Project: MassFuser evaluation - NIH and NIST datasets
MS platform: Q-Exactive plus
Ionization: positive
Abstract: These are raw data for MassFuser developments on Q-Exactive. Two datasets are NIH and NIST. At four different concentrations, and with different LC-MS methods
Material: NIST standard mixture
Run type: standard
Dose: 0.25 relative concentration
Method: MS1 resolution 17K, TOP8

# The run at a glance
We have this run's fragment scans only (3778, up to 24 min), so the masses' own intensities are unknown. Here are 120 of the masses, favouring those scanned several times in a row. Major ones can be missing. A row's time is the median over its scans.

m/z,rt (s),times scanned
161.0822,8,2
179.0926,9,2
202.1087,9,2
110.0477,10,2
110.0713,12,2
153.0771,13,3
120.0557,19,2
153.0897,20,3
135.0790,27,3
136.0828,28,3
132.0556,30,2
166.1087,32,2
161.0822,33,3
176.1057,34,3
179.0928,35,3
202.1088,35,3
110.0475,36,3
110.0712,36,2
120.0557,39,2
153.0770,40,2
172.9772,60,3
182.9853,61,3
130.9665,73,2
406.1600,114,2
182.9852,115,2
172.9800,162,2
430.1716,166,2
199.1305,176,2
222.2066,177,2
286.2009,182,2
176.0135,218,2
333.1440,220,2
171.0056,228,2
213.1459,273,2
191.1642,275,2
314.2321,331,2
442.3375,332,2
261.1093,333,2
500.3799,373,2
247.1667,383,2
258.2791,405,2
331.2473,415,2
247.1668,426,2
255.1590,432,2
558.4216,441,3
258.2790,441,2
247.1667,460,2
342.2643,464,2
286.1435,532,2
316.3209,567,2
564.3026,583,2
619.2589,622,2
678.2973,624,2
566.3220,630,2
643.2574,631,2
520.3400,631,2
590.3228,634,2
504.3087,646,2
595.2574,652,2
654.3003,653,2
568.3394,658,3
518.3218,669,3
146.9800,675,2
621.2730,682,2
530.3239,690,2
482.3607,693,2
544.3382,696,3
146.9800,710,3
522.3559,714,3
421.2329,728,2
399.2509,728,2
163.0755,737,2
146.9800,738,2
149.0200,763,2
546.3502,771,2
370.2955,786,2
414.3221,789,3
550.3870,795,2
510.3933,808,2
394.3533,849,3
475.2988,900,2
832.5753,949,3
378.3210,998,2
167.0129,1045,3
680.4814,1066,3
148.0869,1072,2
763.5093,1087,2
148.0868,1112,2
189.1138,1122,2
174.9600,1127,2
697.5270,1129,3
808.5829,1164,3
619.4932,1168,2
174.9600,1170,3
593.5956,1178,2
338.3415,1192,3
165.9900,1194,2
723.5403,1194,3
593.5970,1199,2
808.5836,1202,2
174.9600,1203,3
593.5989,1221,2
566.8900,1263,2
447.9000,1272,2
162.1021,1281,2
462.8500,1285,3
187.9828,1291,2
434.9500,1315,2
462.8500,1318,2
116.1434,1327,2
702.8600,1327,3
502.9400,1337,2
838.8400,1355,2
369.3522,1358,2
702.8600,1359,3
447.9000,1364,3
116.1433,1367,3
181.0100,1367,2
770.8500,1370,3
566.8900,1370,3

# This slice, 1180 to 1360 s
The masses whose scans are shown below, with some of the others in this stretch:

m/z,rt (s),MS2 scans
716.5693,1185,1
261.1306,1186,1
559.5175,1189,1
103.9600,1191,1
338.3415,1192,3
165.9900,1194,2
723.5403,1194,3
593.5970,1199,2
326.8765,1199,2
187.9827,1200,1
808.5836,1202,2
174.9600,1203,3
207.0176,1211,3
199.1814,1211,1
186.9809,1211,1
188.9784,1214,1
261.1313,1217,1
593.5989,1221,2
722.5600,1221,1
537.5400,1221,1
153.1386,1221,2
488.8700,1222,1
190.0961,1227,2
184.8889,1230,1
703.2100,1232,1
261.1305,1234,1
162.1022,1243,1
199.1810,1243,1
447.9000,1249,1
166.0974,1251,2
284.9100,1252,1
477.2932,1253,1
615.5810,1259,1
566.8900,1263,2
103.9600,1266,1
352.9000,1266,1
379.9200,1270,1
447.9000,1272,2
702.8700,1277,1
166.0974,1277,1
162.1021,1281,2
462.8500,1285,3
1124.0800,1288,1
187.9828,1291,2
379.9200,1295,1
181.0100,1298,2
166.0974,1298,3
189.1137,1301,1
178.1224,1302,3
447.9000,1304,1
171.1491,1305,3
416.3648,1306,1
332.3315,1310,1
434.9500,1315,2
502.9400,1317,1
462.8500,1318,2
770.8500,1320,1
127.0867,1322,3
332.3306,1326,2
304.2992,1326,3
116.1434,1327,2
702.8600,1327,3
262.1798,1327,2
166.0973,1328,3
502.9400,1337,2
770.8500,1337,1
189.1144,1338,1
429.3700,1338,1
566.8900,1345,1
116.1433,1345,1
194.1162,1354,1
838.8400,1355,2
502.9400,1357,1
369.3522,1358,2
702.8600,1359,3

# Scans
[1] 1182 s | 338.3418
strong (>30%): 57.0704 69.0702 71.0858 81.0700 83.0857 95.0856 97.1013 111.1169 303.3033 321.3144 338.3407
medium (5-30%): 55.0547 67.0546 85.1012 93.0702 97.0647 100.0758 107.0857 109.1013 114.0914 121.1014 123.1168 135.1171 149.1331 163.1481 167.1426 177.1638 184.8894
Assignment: FA 22:1 amide, C22H43NO, [M+H]+ (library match). Compound class: fatty acid amide.
Peak formulas, by exact mass:
- 338.3407 C22H44NO+ (precursor)
- 321.3144 C22H41O+ (loss of NH3)
- 303.3033 C22H39+ (loss of H2O + NH3)
- 177.1638 C13H21+
- 167.1426 C11H19O+ (loss of C11H25N)
- 163.1481 C12H19+
- 149.1331 C11H17+
- 135.1171 C10H15+
- 123.1168 C9H15+
- 121.1014 C9H13+
- 114.0914 C6H12NO+
- 111.1169 C8H15+
- 109.1013 C8H13+
- 107.0857 C8H11+
- 100.0758 C5H10NO+
- 97.1013 C7H13+
- 97.0647 C6H9O+
- 95.0856 C7H11+
- 93.0702 C7H9+
- 85.1012 C6H13+
- 83.0857 C6H11+
- 81.0700 C6H9+
- 71.0858 C5H11+
- 69.0702 C5H9+
- 67.0546 C5H7+
- 57.0704 C4H9+
- 55.0547 C4H7+

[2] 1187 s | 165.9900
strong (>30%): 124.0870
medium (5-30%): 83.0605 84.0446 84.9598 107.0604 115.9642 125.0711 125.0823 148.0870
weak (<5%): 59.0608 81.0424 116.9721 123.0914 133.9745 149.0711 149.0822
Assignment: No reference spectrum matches. No confident formula.

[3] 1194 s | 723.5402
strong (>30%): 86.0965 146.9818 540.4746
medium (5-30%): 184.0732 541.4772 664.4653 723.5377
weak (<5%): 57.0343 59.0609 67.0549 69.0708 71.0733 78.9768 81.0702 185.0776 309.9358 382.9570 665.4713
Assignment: Likely formula C39H77N2O6P ([M+Na]+, ion C39H77N2NaO6P+). Likely class: Sphingolipids.
Peak formulas, by exact mass:
- 723.5377 C39H77N2NaO6P+ (precursor)
- 664.4653 C36H68NNaO6P+ (loss of C3H9N)
- 146.9818 C2H5NaO4P+
- 86.0965 C5H12N+
- 59.0609 C2H7N2+

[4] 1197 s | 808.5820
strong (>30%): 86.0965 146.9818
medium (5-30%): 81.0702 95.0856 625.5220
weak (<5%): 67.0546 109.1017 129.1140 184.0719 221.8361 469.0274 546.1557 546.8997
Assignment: Likely formula C44H84NO8P ([M+Na]+, ion C44H84NNaO8P+). Likely class: Glycerophospholipids.
Peak formulas, by exact mass:
- 625.5220 C41H69O4+
- 146.9818 C2H5NaO4P+
- 95.0856 C7H11+
- 86.0965 C5H12N+
- 81.0702 C6H9+

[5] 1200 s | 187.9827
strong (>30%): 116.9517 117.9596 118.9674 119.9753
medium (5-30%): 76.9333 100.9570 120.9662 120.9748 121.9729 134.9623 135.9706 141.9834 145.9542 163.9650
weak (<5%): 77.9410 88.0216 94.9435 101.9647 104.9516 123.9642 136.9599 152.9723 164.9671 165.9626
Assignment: Likely inorganic or metal-containing ion.

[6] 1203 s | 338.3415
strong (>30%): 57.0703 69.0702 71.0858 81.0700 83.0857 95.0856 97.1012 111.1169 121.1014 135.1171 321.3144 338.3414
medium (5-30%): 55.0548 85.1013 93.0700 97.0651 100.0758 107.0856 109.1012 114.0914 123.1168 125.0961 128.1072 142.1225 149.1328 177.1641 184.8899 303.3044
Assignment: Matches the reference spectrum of FA 22:1 amide: C22H43NO, ion [M+H]+. Class: fatty acid amide.
Peak formulas, by exact mass:
- 338.3414 C22H44NO+ (precursor)
- 321.3144 C22H41O+ (loss of NH3)
- 303.3044 C22H39+ (loss of H2O + NH3)
- 177.1641 C13H21+
- 149.1328 C11H17+
- 142.1225 C8H16NO+ (loss of C14H28)
- 135.1171 C10H15+
- 128.1072 C7H14NO+
- 125.0961 C8H13O+
- 123.1168 C9H15+
- 121.1014 C9H13+
- 114.0914 C6H12NO+
- 111.1169 C8H15+
- 109.1012 C8H13+
- 107.0856 C8H11+
- 100.0758 C5H10NO+
- 97.1012 C7H13+
- 97.0651 C6H9O+
- 95.0856 C7H11+
- 93.0700 C7H9+
- 85.1013 C6H13+
- 83.0857 C6H11+
- 81.0700 C6H9+
- 71.0858 C5H11+
- 69.0702 C5H9+
- 57.0703 C4H9+
- 55.0548 C4H7+

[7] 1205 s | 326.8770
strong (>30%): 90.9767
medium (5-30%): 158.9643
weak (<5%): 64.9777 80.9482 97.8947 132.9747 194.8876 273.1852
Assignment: Likely inorganic or metal-containing ion.

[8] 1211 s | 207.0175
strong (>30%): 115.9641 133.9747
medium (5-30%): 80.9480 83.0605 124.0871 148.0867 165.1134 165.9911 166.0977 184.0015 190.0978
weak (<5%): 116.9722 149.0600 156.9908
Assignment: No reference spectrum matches. No confident formula.

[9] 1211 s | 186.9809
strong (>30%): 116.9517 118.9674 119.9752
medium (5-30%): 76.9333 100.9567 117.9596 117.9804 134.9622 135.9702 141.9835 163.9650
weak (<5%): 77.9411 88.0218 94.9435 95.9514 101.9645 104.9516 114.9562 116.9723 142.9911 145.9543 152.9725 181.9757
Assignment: Likely inorganic or metal-containing ion.

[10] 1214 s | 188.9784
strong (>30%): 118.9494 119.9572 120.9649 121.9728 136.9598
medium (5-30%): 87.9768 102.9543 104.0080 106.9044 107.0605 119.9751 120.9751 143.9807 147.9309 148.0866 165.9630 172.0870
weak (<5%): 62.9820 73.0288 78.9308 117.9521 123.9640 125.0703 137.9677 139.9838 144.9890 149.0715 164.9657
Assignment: Likely inorganic or metal-containing ion.

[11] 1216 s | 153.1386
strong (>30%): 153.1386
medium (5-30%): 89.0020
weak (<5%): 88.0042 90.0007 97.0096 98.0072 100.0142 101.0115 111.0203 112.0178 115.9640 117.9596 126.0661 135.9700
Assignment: The ion is C9H17N2+. Another ion of the same compound would help confirm this.

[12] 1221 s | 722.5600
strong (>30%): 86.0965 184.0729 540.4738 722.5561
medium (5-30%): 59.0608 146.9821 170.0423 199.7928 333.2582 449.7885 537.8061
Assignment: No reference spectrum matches. No confident formula.

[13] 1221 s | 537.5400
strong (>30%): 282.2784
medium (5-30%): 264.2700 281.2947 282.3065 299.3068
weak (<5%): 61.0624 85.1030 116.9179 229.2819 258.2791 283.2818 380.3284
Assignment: Likely formula C34H68N2O2 ([M+H]+, ion C34H69N2O2+). Likely class: Fatty Acyls.
Structure candidates for C34H68N2O2 [M+H]+, most likely first:
- N-[2-(hexadecanoylamino)ethyl]hexadecanamide, CCCCCCCCCCCCCCCC(=O)NCCNC(=O)CCCCCCCCCCCCCCC: 57%
- 2-hexyl-N-[2-(2-hexyldecanoylamino)ethyl]decanamide, CCCCCCCCC(CCCCCC)C(=O)NCCNC(=O)C(CCCCCC)CCCCCCCC: 4%
- other: 39%
Peak formulas, by exact mass:
- 299.3068 C18H39N2O+
- 282.2784 C18H36NO+
- 281.2947 C18H37N2+
- 264.2700 C18H34N+

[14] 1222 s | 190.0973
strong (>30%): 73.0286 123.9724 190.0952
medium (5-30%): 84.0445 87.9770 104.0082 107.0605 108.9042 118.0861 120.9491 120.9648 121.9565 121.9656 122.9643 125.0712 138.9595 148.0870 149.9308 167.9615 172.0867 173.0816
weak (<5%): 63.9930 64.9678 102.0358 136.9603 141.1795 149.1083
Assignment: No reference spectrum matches. No confident formula. Losses from the precursor: H2O to 172.0867, C2H2O to 148.0870.

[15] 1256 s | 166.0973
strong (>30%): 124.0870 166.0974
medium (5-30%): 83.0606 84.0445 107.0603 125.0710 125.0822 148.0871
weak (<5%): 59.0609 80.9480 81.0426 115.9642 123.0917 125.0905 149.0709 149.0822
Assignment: Likely formula C8H11N3O ([M+H]+, ion C8H12N3O+).
Structure candidates for C8H11N3O [M+H]+, most likely first:
- N-(2,5-dimethylpyrimidin-4-yl)acetamide, CC(=O)Nc1nc(C)ncc1C (in silico): 9%
- CC(=O)Nc1cnc(C)nc1C (in silico): 4%
- CC(=O)Nc1nc(C)cnc1C (in silico): 4%
- other: 83%
Peak formulas, by exact mass:
- 166.0974 C8H12N3O+ (precursor)
- 148.0871 C8H10N3+ (loss of H2O)
- 125.0710 C6H9N2O+ (loss of C2H3N)
- 124.0870 C6H10N3+ (loss of C2H2O)
- 107.0603 C6H7N2+ (loss of C2H5NO)
- 84.0445 C4H6NO+ (loss of C4H6N2)
- 83.0606 C4H7N2+ (loss of C4H5NO)

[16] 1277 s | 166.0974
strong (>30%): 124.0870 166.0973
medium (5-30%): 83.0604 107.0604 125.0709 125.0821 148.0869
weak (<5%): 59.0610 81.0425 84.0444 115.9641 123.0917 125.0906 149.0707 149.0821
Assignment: Likely formula C8H11N3O ([M+H]+, ion C8H12N3O+).
Structure candidates for C8H11N3O [M+H]+, most likely first:
- N-(2,5-dimethylpyrimidin-4-yl)acetamide, CC(=O)Nc1nc(C)ncc1C (in silico): 9%
- CC(=O)Nc1cnc(C)nc1C (in silico): 4%
- CC(=O)Nc1nc(C)cnc1C (in silico): 4%
- other: 83%
Peak formulas, by exact mass:
- 166.0973 C8H12N3O+ (precursor)
- 148.0869 C8H10N3+ (loss of H2O)
- 125.0709 C6H9N2O+ (loss of C2H3N)
- 124.0870 C6H10N3+ (loss of C2H2O)
- 107.0604 C6H7N2+ (loss of C2H5NO)
- 84.0444 C4H6NO+ (loss of C4H6N2)
- 83.0604 C4H7N2+ (loss of C4H5NO)

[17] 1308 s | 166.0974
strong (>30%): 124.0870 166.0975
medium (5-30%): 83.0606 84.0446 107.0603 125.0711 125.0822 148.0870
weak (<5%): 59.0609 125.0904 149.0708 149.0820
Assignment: The ion is C8H12N3O+.
Peak formulas, by exact mass:
- 166.0975 C8H12N3O+ (precursor)
- 148.0870 C8H10N3+ (loss of H2O)
- 125.0711 C6H9N2O+ (loss of C2H3N)
- 124.0870 C6H10N3+ (loss of C2H2O)
- 107.0603 C6H7N2+ (loss of C2H5NO)
- 84.0446 C4H6NO+ (loss of C4H6N2)
- 83.0606 C4H7N2+ (loss of C4H5NO)

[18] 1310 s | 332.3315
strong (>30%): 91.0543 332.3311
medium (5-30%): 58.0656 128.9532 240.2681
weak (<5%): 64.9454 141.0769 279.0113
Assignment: [M]+ of C23H42N: Benzyl-dimethyl-tetradecylammonium, CCCCCCCCCCCCCC[N+](C)(C)Cc1ccccc1, or an isomer much like it. Likely class: Benzene and substituted derivatives.
Peak formulas, by exact mass:
- 332.3311 C23H42N+ (precursor)
- 240.2681 C16H34N+ (loss of C7H8)
- 91.0543 C7H7+
- 58.0656 C3H8N+

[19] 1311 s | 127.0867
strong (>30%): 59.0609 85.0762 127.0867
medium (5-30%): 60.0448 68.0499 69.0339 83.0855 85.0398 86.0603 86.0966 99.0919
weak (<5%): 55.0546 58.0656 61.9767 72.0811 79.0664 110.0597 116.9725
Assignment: The ion is C6H11N2O+.
Peak formulas, by exact mass:
- 127.0867 C6H11N2O+ (precursor)
- 110.0597 C6H8NO+ (loss of NH3)
- 99.0919 C5H11N2+ (loss of CO)
- 86.0603 C4H8NO+ (loss of C2H3N)
- 85.0762 C4H9N2+ (loss of C2H2O)
- 85.0398 C3H5N2O+ (loss of C3H6)
- 72.0811 C4H10N+ (loss of C2HNO)
- 69.0339 C4H5O+ (loss of C2H6N2)
- 68.0499 C4H6N+ (loss of C2H5NO)
- 60.0448 C2H6NO+ (loss of C4H5N)
- 59.0609 C2H7N2+ (loss of C4H4O)
- 58.0656 C3H8N+ (loss of C3H3NO)
- 55.0546 C4H7+ (loss of C2H4N2O)

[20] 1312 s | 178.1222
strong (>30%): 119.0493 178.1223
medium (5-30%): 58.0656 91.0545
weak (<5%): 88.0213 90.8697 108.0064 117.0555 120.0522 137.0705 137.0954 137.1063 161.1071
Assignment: The ion is C11H16NO+. Likely class: Benzene and substituted derivatives.
Structure candidates for C11H16NO [M]+, most likely first:
- (3-formylphenyl)methyl-trimethylazanium, C[N+](C)(C)Cc1cccc(C=O)c1: 34%
- (2-formylphenyl)methyl-trimethylazanium, C[N+](C)(C)Cc1ccccc1C=O: 27%
- trimethyl(phenacyl)azanium, C[N+](C)(C)CC(=O)c1ccccc1: 16%
- (4-formylphenyl)methyl-trimethylazanium, C[N+](C)(C)Cc1ccc(C=O)cc1: 4%
- other: 19%
Peak formulas, by exact mass:
- 178.1223 C11H16NO+ (precursor)
- 119.0493 C8H7O+ (loss of C3H9N)
- 91.0545 C7H7+ (loss of C4H9NO)
- 58.0656 C3H8N+ (loss of C8H8O)

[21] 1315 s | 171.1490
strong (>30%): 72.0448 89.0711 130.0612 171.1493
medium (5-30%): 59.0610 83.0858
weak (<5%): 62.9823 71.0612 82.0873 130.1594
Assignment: Likely formula C9H18N2O ([M+H]+, ion C9H19N2O+).
Peak formulas, by exact mass:
- 171.1493 C9H19N2O+ (precursor)
- 89.0711 C3H9N2O+ (loss of C6H10)
- 83.0858 C6H11+ (loss of C3H8N2O)
- 72.0448 C3H6NO+ (loss of C6H13N)
- 59.0610 C2H7N2+ (loss of C7H12O)

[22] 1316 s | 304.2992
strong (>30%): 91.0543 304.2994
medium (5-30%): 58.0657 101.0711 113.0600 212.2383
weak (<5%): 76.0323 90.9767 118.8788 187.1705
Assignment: [M]+ of C21H38N: Benzododecinium, CCCCCCCCCCCC[N+](C)(C)Cc1ccccc1, or an isomer much like it. Likely class: Benzene and substituted derivatives.
Peak formulas, by exact mass:
- 304.2994 C21H38N+ (precursor)
- 212.2383 C14H30N+ (loss of C7H8)
- 91.0543 C7H7+
- 58.0657 C3H8N+

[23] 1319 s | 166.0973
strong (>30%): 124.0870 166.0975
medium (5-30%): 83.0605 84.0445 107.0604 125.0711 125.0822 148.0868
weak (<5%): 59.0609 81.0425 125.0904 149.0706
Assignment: Likely formula C8H11N3O ([M+H]+, ion C8H12N3O+).
Structure candidates for C8H11N3O [M+H]+, most likely first:
- N-(2,5-dimethylpyrimidin-4-yl)acetamide, CC(=O)Nc1nc(C)ncc1C (in silico): 9%
- CC(=O)Nc1cnc(C)nc1C (in silico): 4%
- CC(=O)Nc1nc(C)cnc1C (in silico): 4%
- other: 83%
Peak formulas, by exact mass:
- 166.0975 C8H12N3O+ (precursor)
- 148.0868 C8H10N3+ (loss of H2O)
- 125.0711 C6H9N2O+ (loss of C2H3N)
- 124.0870 C6H10N3+ (loss of C2H2O)
- 107.0604 C6H7N2+ (loss of C2H5NO)
- 84.0445 C4H6NO+ (loss of C4H6N2)
- 83.0605 C4H7N2+ (loss of C4H5NO)

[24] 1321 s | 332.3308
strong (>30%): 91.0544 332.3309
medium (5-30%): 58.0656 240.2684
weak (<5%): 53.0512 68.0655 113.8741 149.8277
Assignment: [M]+ of C23H42N: Benzyl-dimethyl-tetradecylammonium, CCCCCCCCCCCCCC[N+](C)(C)Cc1ccccc1, or an isomer much like it. Likely class: Benzene and substituted derivatives.
Peak formulas, by exact mass:
- 332.3309 C23H42N+ (precursor)
- 240.2684 C16H34N+ (loss of C7H8)
- 91.0544 C7H7+
- 58.0656 C3H8N+

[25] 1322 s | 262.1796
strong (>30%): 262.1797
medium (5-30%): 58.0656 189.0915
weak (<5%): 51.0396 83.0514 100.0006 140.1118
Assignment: The ion is C16H24NO2+.
Structure candidates, most likely first:
- Axomadol, COc1cccc(C2(O)CC(O)CCC2CN(C)C)c1 as [M+H-H2O]+: 22%
- CC1(C)CC(=O)C(C(O)c2ccccc2)C(C)(C)N1 as [M+H]+: 6%
- other: 72%
Peak formulas, by exact mass:
- 262.1797 C16H24NO2+ (precursor)
- 189.0915 C12H13O2+ (loss of C4H11N)
- 58.0656 C3H8N+

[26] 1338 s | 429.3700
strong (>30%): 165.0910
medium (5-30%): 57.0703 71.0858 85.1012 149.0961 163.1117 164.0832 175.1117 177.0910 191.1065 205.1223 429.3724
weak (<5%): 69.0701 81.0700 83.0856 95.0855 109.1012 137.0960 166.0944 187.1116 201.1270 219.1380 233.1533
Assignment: The ion is C29H49O2+. Likely class: Prenol lipids.
Structure candidates for C29H48O2 [M+H]+, most likely first:
- Cc1c(C)c2c(c(C)c1O)CCC(C)(C=CCC(C)CCCC(C)CCCC(C)C)O2: 26%
- other: 74%
Peak formulas, by exact mass:
- 429.3724 C29H49O2+ (precursor)
- 219.1380 C14H19O2+
- 205.1223 C13H17O2+
- 191.1065 C12H15O2+
- 177.0910 C11H13O2+
- 175.1117 C12H15O+
- 165.0910 C10H13O2+
- 164.0832 C10H12O2+•
- 163.1117 C11H15O+
- 149.0961 C10H13O+
- 95.0855 C7H11+
- 85.1012 C6H13+
- 71.0858 C5H11+
- 57.0703 C4H9+

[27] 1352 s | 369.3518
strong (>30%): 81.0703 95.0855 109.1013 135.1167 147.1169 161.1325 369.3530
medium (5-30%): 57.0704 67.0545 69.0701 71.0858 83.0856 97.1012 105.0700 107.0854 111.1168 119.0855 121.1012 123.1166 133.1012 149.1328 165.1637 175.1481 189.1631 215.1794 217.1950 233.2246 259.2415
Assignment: The ion is C27H45+. Likely class: Steroids and steroid derivatives.
Peak formulas, by exact mass:
- 369.3530 C27H45+ (precursor)
- 259.2415 C19H31+ (loss of C8H14)
- 217.1950 C16H25+ (loss of C11H20)
- 215.1794 C16H23+ (loss of C11H22)
- 189.1631 C14H21+ (loss of C13H24)
- 175.1481 C13H19+ (loss of C14H26)
- 165.1637 C12H21+
- 161.1325 C12H17+
- 149.1328 C11H17+
- 147.1169 C11H15+
- 135.1167 C10H15+
- 133.1012 C10H13+
- 123.1166 C9H15+
- 121.1012 C9H13+
- 119.0855 C9H11+
- 111.1168 C8H15+
- 109.1013 C8H13+
- 107.0854 C8H11+
- 105.0700 C8H9+
- 97.1012 C7H13+
- 95.0855 C7H11+
- 83.0856 C6H11+
- 81.0703 C6H9+
- 71.0858 C5H11+
- 69.0701 C5H9+
- 67.0545 C5H7+
- 57.0704 C4H9+

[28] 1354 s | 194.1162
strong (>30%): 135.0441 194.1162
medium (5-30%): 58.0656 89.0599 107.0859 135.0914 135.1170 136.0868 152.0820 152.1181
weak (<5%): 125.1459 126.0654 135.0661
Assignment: The ion is C11H16NO2+.
Structure candidates for C11H16NO2 [M]+, most likely first:
- (4-carboxyphenyl)methyl-trimethylazanium, C[N+](C)(C)Cc1ccc(C(=O)O)cc1: 41%
- other: 59%
Peak formulas, by exact mass:
- 194.1162 C11H16NO2+ (precursor)
- 135.1170 C10H15+ (loss of CHNO2)
- 135.0441 C8H7O2+ (loss of C3H9N)
- 107.0859 C8H11+ (loss of C3H5NO2)
- 58.0656 C3H8N+ (loss of C8H8O2)

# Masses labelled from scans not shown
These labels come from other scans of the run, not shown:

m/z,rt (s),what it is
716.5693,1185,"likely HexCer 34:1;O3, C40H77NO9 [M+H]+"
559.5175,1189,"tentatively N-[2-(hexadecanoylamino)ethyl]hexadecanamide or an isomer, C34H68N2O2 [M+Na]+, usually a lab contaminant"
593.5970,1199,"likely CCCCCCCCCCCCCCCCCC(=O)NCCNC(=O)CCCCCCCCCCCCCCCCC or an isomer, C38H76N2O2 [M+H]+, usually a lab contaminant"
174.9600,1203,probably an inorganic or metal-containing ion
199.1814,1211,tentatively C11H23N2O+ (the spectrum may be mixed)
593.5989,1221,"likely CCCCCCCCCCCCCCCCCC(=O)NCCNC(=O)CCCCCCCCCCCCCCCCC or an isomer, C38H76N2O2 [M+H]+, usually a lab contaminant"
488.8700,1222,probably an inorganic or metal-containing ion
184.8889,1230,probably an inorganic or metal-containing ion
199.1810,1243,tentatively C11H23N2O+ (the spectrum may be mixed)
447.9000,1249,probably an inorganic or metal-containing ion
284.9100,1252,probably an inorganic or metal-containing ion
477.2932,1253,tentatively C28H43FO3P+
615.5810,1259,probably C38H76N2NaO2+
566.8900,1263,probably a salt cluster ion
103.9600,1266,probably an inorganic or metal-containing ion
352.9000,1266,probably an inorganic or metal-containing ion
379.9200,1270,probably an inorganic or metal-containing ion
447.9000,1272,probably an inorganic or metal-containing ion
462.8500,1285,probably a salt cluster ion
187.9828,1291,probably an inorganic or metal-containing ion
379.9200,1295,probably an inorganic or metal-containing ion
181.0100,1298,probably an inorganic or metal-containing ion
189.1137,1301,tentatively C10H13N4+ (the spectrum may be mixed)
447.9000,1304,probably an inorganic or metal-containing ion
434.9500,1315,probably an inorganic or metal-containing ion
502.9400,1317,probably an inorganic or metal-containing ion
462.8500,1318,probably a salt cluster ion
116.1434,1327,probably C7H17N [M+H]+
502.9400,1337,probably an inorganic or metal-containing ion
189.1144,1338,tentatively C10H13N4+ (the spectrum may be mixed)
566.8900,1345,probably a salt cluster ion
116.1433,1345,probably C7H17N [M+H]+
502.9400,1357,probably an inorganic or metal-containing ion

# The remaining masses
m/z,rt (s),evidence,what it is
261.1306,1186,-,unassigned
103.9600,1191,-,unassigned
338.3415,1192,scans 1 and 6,"putatively FA 22:1 amide, C22H43NO [M+H]+, usually a lab contaminant"
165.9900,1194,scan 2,unassigned
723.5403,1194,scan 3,probably C39H77N2O6P [M+Na]+
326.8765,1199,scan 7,probably an inorganic or metal-containing ion
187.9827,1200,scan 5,probably an inorganic or metal-containing ion
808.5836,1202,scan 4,probably C44H84NO8P [M+Na]+
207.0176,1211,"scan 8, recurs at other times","unassigned (perhaps background, or a peak's tail)"
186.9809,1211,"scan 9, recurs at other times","probably an inorganic or metal-containing ion (perhaps background, or a peak's tail)"
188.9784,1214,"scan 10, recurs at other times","probably an inorganic or metal-containing ion (perhaps background, or a peak's tail)"
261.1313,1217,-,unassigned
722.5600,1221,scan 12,unassigned
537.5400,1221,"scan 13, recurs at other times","probably C34H68N2O2 [M+H]+ (perhaps background, or a peak's tail)"
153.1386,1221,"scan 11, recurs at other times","probably C9H17N2+ (perhaps background, or a peak's tail)"
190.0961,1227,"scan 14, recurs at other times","unassigned (perhaps background, or a peak's tail)"
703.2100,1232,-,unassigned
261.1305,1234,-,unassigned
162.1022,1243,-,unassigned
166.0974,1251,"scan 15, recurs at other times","probably C8H11N3O [M+H]+ (perhaps background, or a peak's tail)"
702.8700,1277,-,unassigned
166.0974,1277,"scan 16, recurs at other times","probably C8H11N3O [M+H]+ (perhaps background, or a peak's tail)"
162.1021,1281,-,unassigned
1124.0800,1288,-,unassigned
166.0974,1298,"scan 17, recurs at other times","C8H12N3O+ (perhaps background, or a peak's tail)"
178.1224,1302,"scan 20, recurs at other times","C11H16NO+ (perhaps background, or a peak's tail)"
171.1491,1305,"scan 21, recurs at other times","probably C9H18N2O [M+H]+ (perhaps background, or a peak's tail)"
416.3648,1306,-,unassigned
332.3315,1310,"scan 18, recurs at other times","Benzyl-dimethyl-tetradecylammonium or an isomer, C23H42N [M]+, usually a lab contaminant (perhaps background, or a peak's tail)"
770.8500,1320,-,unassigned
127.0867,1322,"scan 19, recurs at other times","C6H11N2O+ (perhaps background, or a peak's tail)"
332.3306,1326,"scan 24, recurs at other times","Benzyl-dimethyl-tetradecylammonium or an isomer, C23H42N [M]+, usually a lab contaminant (perhaps background, or a peak's tail)"
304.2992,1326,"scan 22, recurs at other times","Benzododecinium or an isomer, C21H38N [M]+, usually a lab contaminant (perhaps background, or a peak's tail)"
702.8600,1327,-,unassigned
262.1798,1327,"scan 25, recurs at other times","C16H24NO2+ (perhaps background, or a peak's tail)"
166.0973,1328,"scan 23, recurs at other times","probably C8H11N3O [M+H]+ (perhaps background, or a peak's tail)"
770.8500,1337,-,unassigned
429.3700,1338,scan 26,C29H49O2+
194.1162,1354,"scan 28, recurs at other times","C11H16NO2+ (perhaps background, or a peak's tail)"
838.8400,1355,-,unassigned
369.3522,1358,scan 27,C27H45+
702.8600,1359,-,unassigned